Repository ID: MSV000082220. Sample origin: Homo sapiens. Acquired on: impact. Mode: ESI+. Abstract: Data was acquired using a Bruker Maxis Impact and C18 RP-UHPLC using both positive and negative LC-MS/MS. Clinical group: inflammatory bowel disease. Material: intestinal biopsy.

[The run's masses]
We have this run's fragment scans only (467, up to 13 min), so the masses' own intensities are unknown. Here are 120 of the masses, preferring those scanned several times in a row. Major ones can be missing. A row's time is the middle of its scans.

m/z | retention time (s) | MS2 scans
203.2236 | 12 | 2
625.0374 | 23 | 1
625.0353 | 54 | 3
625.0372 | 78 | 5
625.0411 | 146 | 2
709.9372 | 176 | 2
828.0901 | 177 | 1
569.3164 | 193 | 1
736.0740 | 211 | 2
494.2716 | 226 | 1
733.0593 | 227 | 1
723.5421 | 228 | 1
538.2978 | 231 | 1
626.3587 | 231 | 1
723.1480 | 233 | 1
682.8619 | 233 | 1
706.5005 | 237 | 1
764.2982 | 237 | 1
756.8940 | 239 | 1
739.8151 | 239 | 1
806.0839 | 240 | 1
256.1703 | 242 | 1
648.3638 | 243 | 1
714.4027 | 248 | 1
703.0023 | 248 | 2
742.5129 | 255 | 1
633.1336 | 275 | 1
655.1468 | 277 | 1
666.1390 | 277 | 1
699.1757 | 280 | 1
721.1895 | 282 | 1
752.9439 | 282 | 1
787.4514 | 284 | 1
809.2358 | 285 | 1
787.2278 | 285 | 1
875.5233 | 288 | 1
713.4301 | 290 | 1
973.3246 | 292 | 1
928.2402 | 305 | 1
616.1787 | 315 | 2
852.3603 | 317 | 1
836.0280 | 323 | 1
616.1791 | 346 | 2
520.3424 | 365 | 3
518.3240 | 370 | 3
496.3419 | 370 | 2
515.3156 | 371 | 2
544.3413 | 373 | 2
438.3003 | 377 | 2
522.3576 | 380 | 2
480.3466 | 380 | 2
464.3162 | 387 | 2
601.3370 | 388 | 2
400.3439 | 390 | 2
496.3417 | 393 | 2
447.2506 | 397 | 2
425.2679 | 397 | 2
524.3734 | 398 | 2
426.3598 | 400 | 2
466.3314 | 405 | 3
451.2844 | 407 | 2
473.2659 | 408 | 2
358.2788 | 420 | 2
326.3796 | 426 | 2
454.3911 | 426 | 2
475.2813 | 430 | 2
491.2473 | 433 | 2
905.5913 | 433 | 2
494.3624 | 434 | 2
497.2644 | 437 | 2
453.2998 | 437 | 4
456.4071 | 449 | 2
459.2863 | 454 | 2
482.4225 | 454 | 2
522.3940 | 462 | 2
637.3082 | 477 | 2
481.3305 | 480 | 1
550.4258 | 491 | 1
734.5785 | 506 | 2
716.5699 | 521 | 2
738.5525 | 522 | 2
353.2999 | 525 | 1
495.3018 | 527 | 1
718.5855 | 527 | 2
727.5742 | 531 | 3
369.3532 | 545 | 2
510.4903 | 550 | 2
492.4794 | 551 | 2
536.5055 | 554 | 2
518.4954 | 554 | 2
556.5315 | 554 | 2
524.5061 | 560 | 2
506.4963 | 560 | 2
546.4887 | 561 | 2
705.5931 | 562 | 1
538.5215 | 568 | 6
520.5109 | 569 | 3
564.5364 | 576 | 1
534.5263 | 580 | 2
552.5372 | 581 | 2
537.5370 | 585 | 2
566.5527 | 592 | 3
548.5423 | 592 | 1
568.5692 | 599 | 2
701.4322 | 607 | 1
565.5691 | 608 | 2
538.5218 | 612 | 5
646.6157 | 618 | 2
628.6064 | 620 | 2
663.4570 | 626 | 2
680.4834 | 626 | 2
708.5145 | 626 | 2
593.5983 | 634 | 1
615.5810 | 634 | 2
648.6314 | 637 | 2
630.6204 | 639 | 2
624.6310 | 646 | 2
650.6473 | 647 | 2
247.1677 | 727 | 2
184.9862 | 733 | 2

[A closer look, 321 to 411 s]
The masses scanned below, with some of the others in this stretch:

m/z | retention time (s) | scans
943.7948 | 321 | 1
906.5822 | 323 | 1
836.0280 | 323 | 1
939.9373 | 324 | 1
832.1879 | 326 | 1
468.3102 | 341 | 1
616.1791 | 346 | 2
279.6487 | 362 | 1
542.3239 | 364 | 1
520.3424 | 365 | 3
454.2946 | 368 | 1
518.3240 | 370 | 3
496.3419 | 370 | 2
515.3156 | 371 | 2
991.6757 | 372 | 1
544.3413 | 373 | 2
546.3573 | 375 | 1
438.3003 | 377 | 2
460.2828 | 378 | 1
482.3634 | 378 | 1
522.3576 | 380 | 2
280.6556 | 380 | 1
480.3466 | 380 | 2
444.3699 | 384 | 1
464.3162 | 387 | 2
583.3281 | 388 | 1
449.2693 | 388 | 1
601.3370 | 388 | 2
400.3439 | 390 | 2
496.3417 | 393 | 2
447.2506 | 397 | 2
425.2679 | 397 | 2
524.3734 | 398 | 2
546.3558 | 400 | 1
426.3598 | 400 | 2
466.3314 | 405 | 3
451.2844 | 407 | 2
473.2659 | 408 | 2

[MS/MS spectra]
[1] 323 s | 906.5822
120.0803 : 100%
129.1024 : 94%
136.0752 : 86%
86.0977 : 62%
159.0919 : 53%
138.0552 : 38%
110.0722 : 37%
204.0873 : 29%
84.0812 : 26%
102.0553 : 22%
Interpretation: Low-mass fragments fit 102.0553 C4H8NO2+, 84.0812 C5H10N+. Possible markers: 84.0812 (lysine or pipecolate immonium).

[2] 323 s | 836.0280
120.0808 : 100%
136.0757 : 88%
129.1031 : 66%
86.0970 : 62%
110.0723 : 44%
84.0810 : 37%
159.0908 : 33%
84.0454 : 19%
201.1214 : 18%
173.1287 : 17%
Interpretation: Low-mass fragments fit 86.0970 C5H12N+, 84.0810 C5H10N+, 84.0454 C4H6NO+. Possible markers: 86.0970 (leucine or isoleucine immonium), 84.0810 (lysine or pipecolate immonium), 84.0454 (glutamate or glutamine fragment).

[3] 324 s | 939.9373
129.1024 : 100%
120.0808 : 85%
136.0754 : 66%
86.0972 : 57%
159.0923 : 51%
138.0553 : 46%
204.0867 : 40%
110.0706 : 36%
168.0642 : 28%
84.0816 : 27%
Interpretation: Low-mass fragments fit 86.0972 C5H12N+, 84.0816 C5H10N+. Possible markers: 86.0972 (leucine or isoleucine immonium), 84.0816 (lysine or pipecolate immonium).

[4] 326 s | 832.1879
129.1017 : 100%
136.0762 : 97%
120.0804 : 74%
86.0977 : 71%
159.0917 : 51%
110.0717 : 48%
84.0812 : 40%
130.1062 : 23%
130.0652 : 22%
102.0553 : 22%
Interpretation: Low-mass fragments fit 130.0652 C9H8N+, 110.0717 C5H8N3+, 102.0553 C4H8NO2+, 84.0812 C5H10N+. Possible markers: 130.0652 (indole methylene), 110.0717 (histidine immonium), 84.0812 (lysine or pipecolate immonium).

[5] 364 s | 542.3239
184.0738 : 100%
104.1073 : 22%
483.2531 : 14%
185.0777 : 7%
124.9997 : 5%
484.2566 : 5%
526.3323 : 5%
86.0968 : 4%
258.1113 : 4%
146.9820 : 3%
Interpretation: Tentative composition C26H50NNaO7P+. Confidence 0.87. Class: Glycerophospholipids.
Peak assignments: 104.1073 C5H14NO+ | 86.0968 C5H12N+

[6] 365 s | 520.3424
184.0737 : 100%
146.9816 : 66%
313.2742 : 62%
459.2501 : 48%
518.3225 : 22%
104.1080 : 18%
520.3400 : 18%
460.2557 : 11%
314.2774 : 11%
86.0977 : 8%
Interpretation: A weak lead: LPC 18:2, C26H50NO7P, [M+H]+. Confidence 0.53.
Peak assignments: 520.3400 precursor | 313.2742 C19H37O3+ | 184.0737 C5H15NO4P+ | 104.1080 C5H14NO+ | 86.0977 C5H12N+

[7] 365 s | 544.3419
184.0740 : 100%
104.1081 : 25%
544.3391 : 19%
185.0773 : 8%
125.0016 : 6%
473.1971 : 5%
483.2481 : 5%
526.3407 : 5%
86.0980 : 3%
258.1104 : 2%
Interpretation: Lipid: LPC 20:4 (C28H50NO7P, [M+H]+). The chain is known only by its carbons and double bonds.
Peak assignments: 544.3391 precursor | 184.0740 C5H15NO4P+ | 104.1081 C5H14NO+

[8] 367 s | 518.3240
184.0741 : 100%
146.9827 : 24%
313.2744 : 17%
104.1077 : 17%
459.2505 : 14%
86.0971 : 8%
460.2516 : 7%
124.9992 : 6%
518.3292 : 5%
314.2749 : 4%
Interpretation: Composition C24H50NNaO7P+; not identified further. Confidence 1.00. Class: Glycerophospholipids.
Peak assignments: 518.3292 precursor | 459.2505 C21H41NaO7P+ loss of C3H9N | 313.2744 C19H37O3+ | 146.9827 C2H5NaO4P+ | 104.1077 C5H14NO+ | 86.0971 C5H12N+

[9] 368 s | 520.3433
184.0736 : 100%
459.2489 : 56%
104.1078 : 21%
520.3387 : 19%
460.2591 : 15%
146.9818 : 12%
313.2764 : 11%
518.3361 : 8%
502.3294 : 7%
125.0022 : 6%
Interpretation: A weak lead: LPC 18:2, C26H50NO7P, [M+H]+. Confidence 0.53.
Peak assignments: 502.3294 C26H49NO6P+ loss of H2O | 460.2591 C23H41O7P+• | 313.2764 C19H37O3+ | 184.0736 C5H15NO4P+ | 104.1078 C5H14NO+

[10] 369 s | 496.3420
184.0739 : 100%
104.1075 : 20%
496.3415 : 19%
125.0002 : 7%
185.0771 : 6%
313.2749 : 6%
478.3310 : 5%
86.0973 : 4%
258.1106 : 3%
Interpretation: [M+H]+ of LPC 16:0, C24H50NO7P (rule-based lipid annotation).
Peak assignments: 496.3415 precursor | 478.3310 C24H49NO6P+ loss of H2O | 313.2749 C19H37O3+ loss of C5H14NO4P | 184.0739 C5H15NO4P+ | 125.0002 C2H6O4P+ | 104.1075 C5H14NO+

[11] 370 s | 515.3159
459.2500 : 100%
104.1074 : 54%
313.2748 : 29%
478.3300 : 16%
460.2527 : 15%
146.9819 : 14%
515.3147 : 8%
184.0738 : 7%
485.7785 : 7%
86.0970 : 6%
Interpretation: Low-mass fragments fit 104.1074 C5H14NO+, 86.0970 C5H12N+. Possible markers: 104.1074 (choline).

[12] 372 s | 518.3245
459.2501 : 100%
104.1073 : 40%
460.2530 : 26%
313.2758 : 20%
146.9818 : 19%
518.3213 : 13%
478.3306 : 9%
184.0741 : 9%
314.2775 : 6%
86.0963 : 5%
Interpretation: Elutes with scan 10, and the two masses fit one molecule, C24H50NO7P, as [M+H]+ there and [M+Na]+ here. Level 3: C24H50NO7P | [M+Na]+ | LPC 16:0 or isomer. Class: lysophosphatidylcholine.
Peak assignments: 518.3213 precursor | 459.2501 C21H41NaO7P+ loss of C3H9N | 313.2758 C19H37O3+ | 146.9818 C2H5NaO4P+ | 104.1073 C5H14NO+ | 86.0963 C5H12N+

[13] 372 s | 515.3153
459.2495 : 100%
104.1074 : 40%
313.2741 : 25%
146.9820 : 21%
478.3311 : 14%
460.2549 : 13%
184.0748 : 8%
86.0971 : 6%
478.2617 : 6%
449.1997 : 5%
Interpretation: Low-mass fragments fit 104.1074 C5H14NO+, 86.0971 C5H12N+. Possible markers: 104.1074 (choline).

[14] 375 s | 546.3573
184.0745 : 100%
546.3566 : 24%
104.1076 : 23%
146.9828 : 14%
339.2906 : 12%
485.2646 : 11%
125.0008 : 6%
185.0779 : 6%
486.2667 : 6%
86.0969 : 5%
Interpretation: Probably LPC 20:3, C28H52NO7P, as [M+H]+. Confidence 0.72.
Peak assignments: 546.3566 precursor | 339.2906 C21H39O3+ | 184.0745 C5H15NO4P+ | 125.0008 C2H6O4P+ | 104.1076 C5H14NO+ | 86.0969 C5H12N+

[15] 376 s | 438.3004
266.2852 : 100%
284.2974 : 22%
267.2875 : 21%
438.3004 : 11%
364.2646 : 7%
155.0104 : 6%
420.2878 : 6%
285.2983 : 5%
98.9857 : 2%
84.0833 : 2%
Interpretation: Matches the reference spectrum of LPE O-16:1: C21H44NO6P, ion [M+H]+. The chain is known only by its carbons and double bonds. (ether lysophosphatidylethanolamine).
Peak assignments: 438.3004 precursor | 420.2878 C21H43NO5P+ loss of H2O | 266.2852 C18H36N+ loss of C3H9O6P | 155.0104 C3H8O5P+

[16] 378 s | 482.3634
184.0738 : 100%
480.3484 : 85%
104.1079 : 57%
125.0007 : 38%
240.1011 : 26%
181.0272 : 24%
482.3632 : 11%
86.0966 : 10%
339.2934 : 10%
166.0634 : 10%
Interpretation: Probably LPC O-16:0, C24H52NO6P, as [M+H]+. Confidence 0.74.
Peak assignments: 482.3632 precursor | 240.1011 C8H19NO5P+ | 184.0738 C5H15NO4P+ | 181.0272 C5H10O5P+ | 166.0634 C5H13NO3P+ | 125.0007 C2H6O4P+ | 104.1079 C5H14NO+ | 86.0966 C5H12N+

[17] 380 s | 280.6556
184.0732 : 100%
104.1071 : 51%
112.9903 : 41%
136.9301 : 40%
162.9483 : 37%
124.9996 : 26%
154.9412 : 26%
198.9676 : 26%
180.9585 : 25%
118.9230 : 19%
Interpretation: Reads as inorganic or metal-containing ion. Confidence 0.80.

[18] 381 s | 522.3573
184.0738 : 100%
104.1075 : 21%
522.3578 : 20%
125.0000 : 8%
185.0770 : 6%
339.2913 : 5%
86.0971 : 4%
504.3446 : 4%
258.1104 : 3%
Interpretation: LPC 18:1, C26H52NO7P, [M+H]+; lysophosphatidylcholine by its class-specific fragments.
Peak assignments: 522.3578 precursor | 504.3446 C26H51NO6P+ loss of H2O | 339.2913 C21H39O3+ loss of C5H14NO4P | 184.0738 C5H15NO4P+ | 125.0000 C2H6O4P+ | 104.1075 C5H14NO+ | 86.0971 C5H12N+

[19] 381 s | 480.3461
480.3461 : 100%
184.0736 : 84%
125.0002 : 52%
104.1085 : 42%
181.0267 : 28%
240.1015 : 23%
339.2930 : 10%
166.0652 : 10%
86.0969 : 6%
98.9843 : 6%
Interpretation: C24H51NO6P+; most likely C24H50NO6P as [M+H]+. No structure assigned. Confidence 0.99. Class: Glycerophospholipids.
Peak assignments: 480.3461 precursor | 240.1015 C8H19NO5P+ | 184.0736 C5H15NO4P+ | 181.0267 C5H10O5P+ | 125.0002 C2H6O4P+ | 98.9843 H4O4P+ | 86.0969 C5H12N+

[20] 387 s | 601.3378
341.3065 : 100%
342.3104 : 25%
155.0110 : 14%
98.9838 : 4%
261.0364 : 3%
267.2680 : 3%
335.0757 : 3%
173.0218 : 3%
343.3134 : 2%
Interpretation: Probably LPI 18:0, C27H53O12P, as [M+H]+. Confidence 0.78.
Peak assignments: 341.3065 C21H41O3+ | 155.0110 C3H8O5P+ | 98.9838 H4O4P+

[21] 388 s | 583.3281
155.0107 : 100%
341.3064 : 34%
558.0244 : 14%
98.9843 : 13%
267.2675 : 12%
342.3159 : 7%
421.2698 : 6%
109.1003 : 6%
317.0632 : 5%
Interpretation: Probably LPI 18:0, C27H53O12P, as [M+H-H2O]+. Confidence 0.77.
Peak assignments: 341.3064 C21H41O3+ | 317.0632 C9H18O10P+ | 155.0107 C3H8O5P+ | 98.9843 H4O4P+

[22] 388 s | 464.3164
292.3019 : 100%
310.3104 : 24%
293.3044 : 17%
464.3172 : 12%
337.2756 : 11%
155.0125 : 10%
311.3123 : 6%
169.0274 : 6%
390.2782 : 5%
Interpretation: C23H47NO6P+; most likely C23H46NO6P as [M+H]+. No structure assigned. Confidence 0.98. Class: Glycerophospholipids.
Peak assignments: 464.3172 precursor | 390.2782 C20H41NO4P+ loss of C3H6O2 | 337.2756 C21H37O3+ | 310.3104 C20H40NO+ loss of C3H7O5P | 292.3019 C20H38N+ loss of C3H9O6P | 169.0274 C4H10O5P+
Ranked candidates for C23H46NO6P [M+H]+: CCCCCC=CCC=CCCCCCCCCNCCOP(=O)(O)OCC(O)CO (in silico) (0.14) | something else (0.86)

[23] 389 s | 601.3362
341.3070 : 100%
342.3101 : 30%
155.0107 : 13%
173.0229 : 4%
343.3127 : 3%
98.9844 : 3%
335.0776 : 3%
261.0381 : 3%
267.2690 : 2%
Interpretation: Probably LPI 18:0, C27H53O12P, as [M+H]+. Confidence 0.78.
Peak assignments: 341.3070 C21H41O3+ | 155.0107 C3H8O5P+

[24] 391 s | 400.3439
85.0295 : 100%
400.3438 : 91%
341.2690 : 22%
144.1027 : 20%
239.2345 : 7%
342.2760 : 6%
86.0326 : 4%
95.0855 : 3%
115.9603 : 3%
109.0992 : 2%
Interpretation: Lipid: CAR 16:0 (C23H45NO4, [M+H]+). Branching and the place of the chain on the backbone are not determined.
Peak assignments: 400.3438 precursor | 341.2690 C20H37O4+ loss of C3H9N | 144.1027 C7H14NO2+ | 85.0295 C4H5O2+

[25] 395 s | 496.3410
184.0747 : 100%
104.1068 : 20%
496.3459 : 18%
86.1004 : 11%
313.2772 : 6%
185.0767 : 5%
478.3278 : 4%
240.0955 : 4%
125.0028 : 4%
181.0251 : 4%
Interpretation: Lipid: LPC 16:0 (C24H50NO7P, [M+H]+).
Peak assignments: 496.3459 precursor | 184.0747 C5H15NO4P+ | 104.1068 C5H14NO+

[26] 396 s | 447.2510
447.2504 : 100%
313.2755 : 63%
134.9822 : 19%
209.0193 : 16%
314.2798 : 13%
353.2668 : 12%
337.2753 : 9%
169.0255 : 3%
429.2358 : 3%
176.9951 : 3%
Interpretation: [M+Na]+ of C20H41O7P; a weak lead is CCCCCCCCCCCCCCCC(=O)OCC(O)COP(=O)(O)OC or something close to it. Confidence 0.60. Class: Glycerophospholipids.
Peak assignments: 447.2504 precursor | 353.2668 C19H38NaO4+ loss of CH3O3P | 313.2755 C19H37O3+ loss of CH4NaO4P | 209.0193 C4H11NaO6P+ | 134.9822 CH5NaO4P+

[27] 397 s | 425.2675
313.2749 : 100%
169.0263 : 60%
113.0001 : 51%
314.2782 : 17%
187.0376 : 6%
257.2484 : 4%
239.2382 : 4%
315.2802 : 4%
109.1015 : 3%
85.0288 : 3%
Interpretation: Comes out with scan 26, and the two masses fit one molecule, C20H41O7P, as [M+Na]+ there and [M+H]+ here. [M+H]+ of C20H41O7P; a weak lead is CCCCCCCCCCCCCCCC(=O)OCC(O)COP(=O)(O)OC or something close to it. Confidence 0.62. Class: Glycerophospholipids.
Peak assignments: 313.2749 C19H37O3+ loss of CH5O4P | 257.2484 C16H33O2+ loss of C4H9O5P | 187.0376 C4H12O6P+ | 169.0263 C4H10O5P+ | 113.0001 CH6O4P+

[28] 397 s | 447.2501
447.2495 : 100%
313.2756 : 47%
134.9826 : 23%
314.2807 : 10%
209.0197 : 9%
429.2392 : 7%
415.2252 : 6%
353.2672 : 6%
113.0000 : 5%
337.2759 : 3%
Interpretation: [M+Na]+ of C20H41O7P; a weak lead is CCCCCCCCCCCCCCCC(=O)OCC(O)COP(=O)(O)OC or something close to it. Confidence 0.61. Class: Glycerophospholipids.
Peak assignments: 447.2495 precursor | 429.2392 C20H39NaO6P+ loss of H2O | 415.2252 C19H37NaO6P+ loss of CH4O | 353.2672 C19H38NaO4+ loss of CH3O3P | 313.2756 C19H37O3+ loss of CH4NaO4P | 209.0197 C4H11NaO6P+ | 134.9826 CH5NaO4P+

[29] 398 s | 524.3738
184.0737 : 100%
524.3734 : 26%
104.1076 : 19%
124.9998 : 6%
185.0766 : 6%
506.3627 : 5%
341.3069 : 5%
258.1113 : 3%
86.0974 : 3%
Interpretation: Fragments are those of a lysophosphatidylcholine. Mass fits LPC 18:0, C26H54NO7P, as [M+H]+. Branching and the place of the chain on the backbone are not determined.
Peak assignments: 524.3734 precursor | 506.3627 C26H53NO6P+ loss of H2O | 341.3069 C21H41O3+ loss of C5H14NO4P | 184.0737 C5H15NO4P+ | 124.9998 C2H6O4P+ | 104.1076 C5H14NO+

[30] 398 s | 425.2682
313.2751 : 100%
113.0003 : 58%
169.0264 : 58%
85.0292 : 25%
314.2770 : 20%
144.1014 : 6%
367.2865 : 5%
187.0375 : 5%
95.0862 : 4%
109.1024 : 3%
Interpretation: Appears at about the same time as scan 26, and the two masses fit one molecule, C20H41O7P, as [M+Na]+ there and [M+H]+ here. [M+H]+ of C20H41O7P; a weak lead is CCCCCCCCCCCCCCCC(=O)OCC(O)COP(=O)(O)OC or something close to it. Confidence 0.61. Class: Glycerophospholipids.
Peak assignments: 313.2751 C19H37O3+ loss of CH5O4P | 187.0375 C4H12O6P+ | 169.0264 C4H10O5P+ | 113.0003 CH6O4P+ | 85.0292 C4H5O2+

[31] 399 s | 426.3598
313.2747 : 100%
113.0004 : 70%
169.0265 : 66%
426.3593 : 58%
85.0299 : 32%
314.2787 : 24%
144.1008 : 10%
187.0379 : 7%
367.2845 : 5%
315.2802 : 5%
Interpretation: Composition C25H48NO4+; not identified further. A better scan would help confirm this.

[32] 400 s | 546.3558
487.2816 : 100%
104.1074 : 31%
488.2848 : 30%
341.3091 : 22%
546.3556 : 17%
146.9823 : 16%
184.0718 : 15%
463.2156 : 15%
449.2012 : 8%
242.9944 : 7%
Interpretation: Comes out with scan 29, and together they fit one molecule, C26H54NO7P, as [M+H]+ there and [M+Na]+ here. A weak lead: LPC 18:0, C26H54NO7P, [M+Na]+. Confidence 0.53.
Peak assignments: 546.3556 precursor | 487.2816 C23H45NaO7P+ loss of C3H9N | 341.3091 C24H39N+• | 146.9823 C2H5NaO4P+ | 104.1074 C5H14NO+

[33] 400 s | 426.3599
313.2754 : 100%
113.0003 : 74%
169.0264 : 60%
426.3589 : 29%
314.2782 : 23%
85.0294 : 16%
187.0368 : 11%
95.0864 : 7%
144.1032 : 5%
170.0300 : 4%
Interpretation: Composition C25H48NO4+; not identified further. A better scan would help confirm this. Much of the strong signal is not assigned to this ion.

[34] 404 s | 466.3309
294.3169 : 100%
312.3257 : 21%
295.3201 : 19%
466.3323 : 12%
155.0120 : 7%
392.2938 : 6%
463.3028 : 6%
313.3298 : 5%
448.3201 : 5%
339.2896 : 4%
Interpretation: Probably LPE O-18:1, C23H48NO6P, as [M+H]+. A better scan would help confirm this. Confidence 0.84.
Peak assignments: 466.3323 precursor | 448.3201 C23H47NO5P+ loss of H2O | 392.2938 C20H43NO4P+ loss of C3H6O2 | 339.2896 C21H39O3+ | 294.3169 C20H40N+ loss of C3H9O6P | 155.0120 C3H8O5P+

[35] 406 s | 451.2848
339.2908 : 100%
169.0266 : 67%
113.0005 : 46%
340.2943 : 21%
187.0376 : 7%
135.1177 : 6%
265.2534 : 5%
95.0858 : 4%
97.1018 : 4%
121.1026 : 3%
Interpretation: [M+H]+ of C22H43O7P; a weak lead is CCCCCCCCC=CCCCCCCCC(=O)OCC(O)COP(=O)(O)OC or something close to it. Confidence 0.63. Class: Glycerophospholipids.
Peak assignments: 339.2908 C21H39O3+ loss of CH5O4P | 265.2534 C18H33O+ loss of C4H11O6P | 187.0376 C4H12O6P+ | 169.0266 C4H10O5P+ | 135.1177 C10H15+ | 113.0005 CH6O4P+

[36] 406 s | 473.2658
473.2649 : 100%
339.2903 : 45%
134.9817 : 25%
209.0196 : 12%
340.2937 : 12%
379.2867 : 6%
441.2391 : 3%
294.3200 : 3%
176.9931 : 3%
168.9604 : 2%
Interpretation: Appears at about the same time as scan 35, and together they fit one molecule, C22H43O7P, as [M+H]+ there and [M+Na]+ here. [M+Na]+ of C22H43O7P; a weak lead is CCCCCCCCC=CCCCCCCCC(=O)OCC(O)COP(=O)(O)OC or something close to it. Confidence 0.57. Class: Glycerophospholipids.
Peak assignments: 473.2649 precursor | 441.2391 C21H39NaO6P+ loss of CH4O | 339.2903 C21H39O3+ loss of CH4NaO4P | 209.0196 C4H11NaO6P+ | 176.9931 C3H7NaO5P+ | 134.9817 CH5NaO4P+

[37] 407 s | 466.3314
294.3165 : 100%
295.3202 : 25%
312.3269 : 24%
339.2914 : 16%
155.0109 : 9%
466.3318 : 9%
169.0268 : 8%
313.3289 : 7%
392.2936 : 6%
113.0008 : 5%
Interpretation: C23H49NO6P+; most likely C23H48NO6P as [M+H]+. No structure assigned. Confidence 0.97. Class: Glycerophospholipids.
Peak assignments: 466.3318 precursor | 392.2936 C20H43NO4P+ loss of C3H6O2 | 339.2914 C21H39O3+ | 312.3269 C20H42NO+ loss of C3H7O5P | 294.3165 C20H40N+ loss of C3H9O6P | 169.0268 C4H10O5P+ | 155.0109 C3H8O5P+ | 113.0008 CH6O4P+
Ranked candidates for C23H48NO6P [M+H]+: CCCCCCCCC=CCCCCCCCCNCCOP(=O)(O)OCC(O)CO (in silico) (0.09) | something else (0.91)

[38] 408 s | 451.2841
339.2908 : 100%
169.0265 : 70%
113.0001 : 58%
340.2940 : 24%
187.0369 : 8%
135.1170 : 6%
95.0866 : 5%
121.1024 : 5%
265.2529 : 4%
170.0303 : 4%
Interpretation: [M+H]+ of C22H43O7P; a weak lead is CCCCCCCCC=CCCCCCCCC(=O)OCC(O)COP(=O)(O)OC or something close to it. Confidence 0.62. Class: Glycerophospholipids.
Peak assignments: 339.2908 C21H39O3+ loss of CH5O4P | 265.2529 C18H33O+ loss of C4H11O6P | 187.0369 C4H12O6P+ | 169.0265 C4H10O5P+ | 135.1170 C10H15+ | 121.1024 C9H13+ | 113.0001 CH6O4P+ | 95.0866 C7H11+

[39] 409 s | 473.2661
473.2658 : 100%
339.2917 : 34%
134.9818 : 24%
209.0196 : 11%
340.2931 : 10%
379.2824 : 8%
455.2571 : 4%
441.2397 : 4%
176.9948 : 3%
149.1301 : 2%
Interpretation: Elutes with scan 35, and the two masses fit one molecule, C22H43O7P, as [M+H]+ there and [M+Na]+ here. [M+Na]+ of C22H43O7P; a weak lead is CCCCCCCCC=CCCCCCCCC(=O)OCC(O)COP(=O)(O)OC or something close to it. Confidence 0.57. Class: Glycerophospholipids.
Peak assignments: 473.2658 precursor | 455.2571 C22H41NaO6P+ loss of H2O | 441.2397 C21H39NaO6P+ loss of CH4O | 379.2824 C21H40NaO4+ loss of CH3O3P | 339.2917 C21H39O3+ loss of CH4NaO4P | 209.0196 C4H11NaO6P+ | 134.9818 CH5NaO4P+

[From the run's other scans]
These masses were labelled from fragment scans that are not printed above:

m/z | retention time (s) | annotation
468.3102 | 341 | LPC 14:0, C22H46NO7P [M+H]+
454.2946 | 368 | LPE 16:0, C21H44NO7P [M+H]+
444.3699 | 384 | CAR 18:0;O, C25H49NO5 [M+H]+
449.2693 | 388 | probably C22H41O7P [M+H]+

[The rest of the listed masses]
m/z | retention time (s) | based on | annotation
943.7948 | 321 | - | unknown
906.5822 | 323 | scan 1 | unknown
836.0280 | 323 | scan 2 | unknown
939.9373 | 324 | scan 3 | unknown
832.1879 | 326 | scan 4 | unknown
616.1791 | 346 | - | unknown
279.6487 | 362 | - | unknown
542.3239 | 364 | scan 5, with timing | probably [M+Na]+ of the molecule that gives 520.3424 (tentatively LPC 18:2)
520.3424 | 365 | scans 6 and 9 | tentatively LPC 18:2, C26H50NO7P [M+H]+
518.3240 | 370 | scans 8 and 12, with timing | probably [M+Na]+ of the molecule that gives 496.3419 (LPC 16:0)
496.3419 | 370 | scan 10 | LPC 16:0, C24H50NO7P [M+H]+
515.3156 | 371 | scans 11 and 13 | unknown
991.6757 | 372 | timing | probably [2M+H]+ of the molecule that gives 496.3419 (LPC 16:0)
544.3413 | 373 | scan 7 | LPC 20:4, C28H50NO7P [M+H]+
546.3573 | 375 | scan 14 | likely LPC 20:3, C28H52NO7P [M+H]+
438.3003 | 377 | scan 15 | putatively LPE O-16:1, C21H44NO6P [M+H]+
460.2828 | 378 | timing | probably [M+Na]+ of the molecule that gives 438.3003 (putatively LPE O-16:1)
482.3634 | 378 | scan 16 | likely LPC O-16:0, C24H52NO6P [M+H]+
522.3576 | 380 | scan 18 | LPC 18:1, C26H52NO7P [M+H]+
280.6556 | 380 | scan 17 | probably an inorganic or metal-containing ion
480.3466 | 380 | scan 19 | probably C24H50NO6P [M+H]+
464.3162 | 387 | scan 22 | probably C23H46NO6P [M+H]+
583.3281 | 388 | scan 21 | likely LPI 18:0, C27H53O12P [M+H-H2O]+
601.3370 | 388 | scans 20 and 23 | likely LPI 18:0, C27H53O12P [M+H]+
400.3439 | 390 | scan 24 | CAR 16:0, C23H45NO4 [M+H]+
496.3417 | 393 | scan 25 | LPC 16:0, C24H50NO7P [M+H]+
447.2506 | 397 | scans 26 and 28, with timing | probably [M+Na]+ of the molecule that gives 425.2679 (tentatively CCCCCCCCCCCCCCCC(=O)OCC(O)COP(=O)(O)OC or an isomer)
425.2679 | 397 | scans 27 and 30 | tentatively CCCCCCCCCCCCCCCC(=O)OCC(O)COP(=O)(O)OC or an isomer, C20H41O7P [M+H]+
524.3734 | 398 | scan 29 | LPC 18:0, C26H54NO7P [M+H]+
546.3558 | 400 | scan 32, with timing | probably [M+Na]+ of the molecule that gives 524.3734 (LPC 18:0)
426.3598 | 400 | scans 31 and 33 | probably C25H48NO4+
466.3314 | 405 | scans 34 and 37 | likely LPE O-18:1, C23H48NO6P [M+H]+
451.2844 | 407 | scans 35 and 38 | tentatively CCCCCCCCC=CCCCCCCCC(=O)OCC(O)COP(=O)(O)OC or an isomer, C22H43O7P [M+H]+
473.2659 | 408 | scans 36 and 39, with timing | probably [M+Na]+ of the molecule that gives 451.2844 (tentatively CCCCCCCCC=CCCCCCCCC(=O)OCC(O)COP(=O)(O)OC or an isomer)

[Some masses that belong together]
- At 365 s, 2 masses probably come from one molecule, tentatively LPC 18:2 (C26H50NO7P): 520.3424 [M+H]+ and 542.3239 [M+Na]+.
- At 370 s, 3 masses probably come from one molecule, LPC 16:0 (C24H50NO7P): 496.3419 [M+H]+, 518.3240 [M+Na]+ and 991.6757 [2M+H]+.
- At 377 s, 2 masses probably come from one molecule, putatively LPE O-16:1 (C21H44NO6P): 438.3003 [M+H]+ and 460.2828 [M+Na]+.
- At 397 s, 2 masses probably come from one molecule, tentatively CCCCCCCCCCCCCCCC(=O)OCC(O)COP(=O)(O)OC or an isomer (C20H41O7P): 425.2679 [M+H]+ and 447.2506 [M+Na]+.
- At 398 s, 2 masses probably come from one molecule, LPC 18:0 (C26H54NO7P): 524.3734 [M+H]+ and 546.3558 [M+Na]+.
- At 407 s, 2 masses probably come from one molecule, tentatively CCCCCCCCC=CCCCCCCCC(=O)OCC(O)COP(=O)(O)OC or an isomer (C22H43O7P): 451.2844 [M+H]+ and 473.2659 [M+Na]+.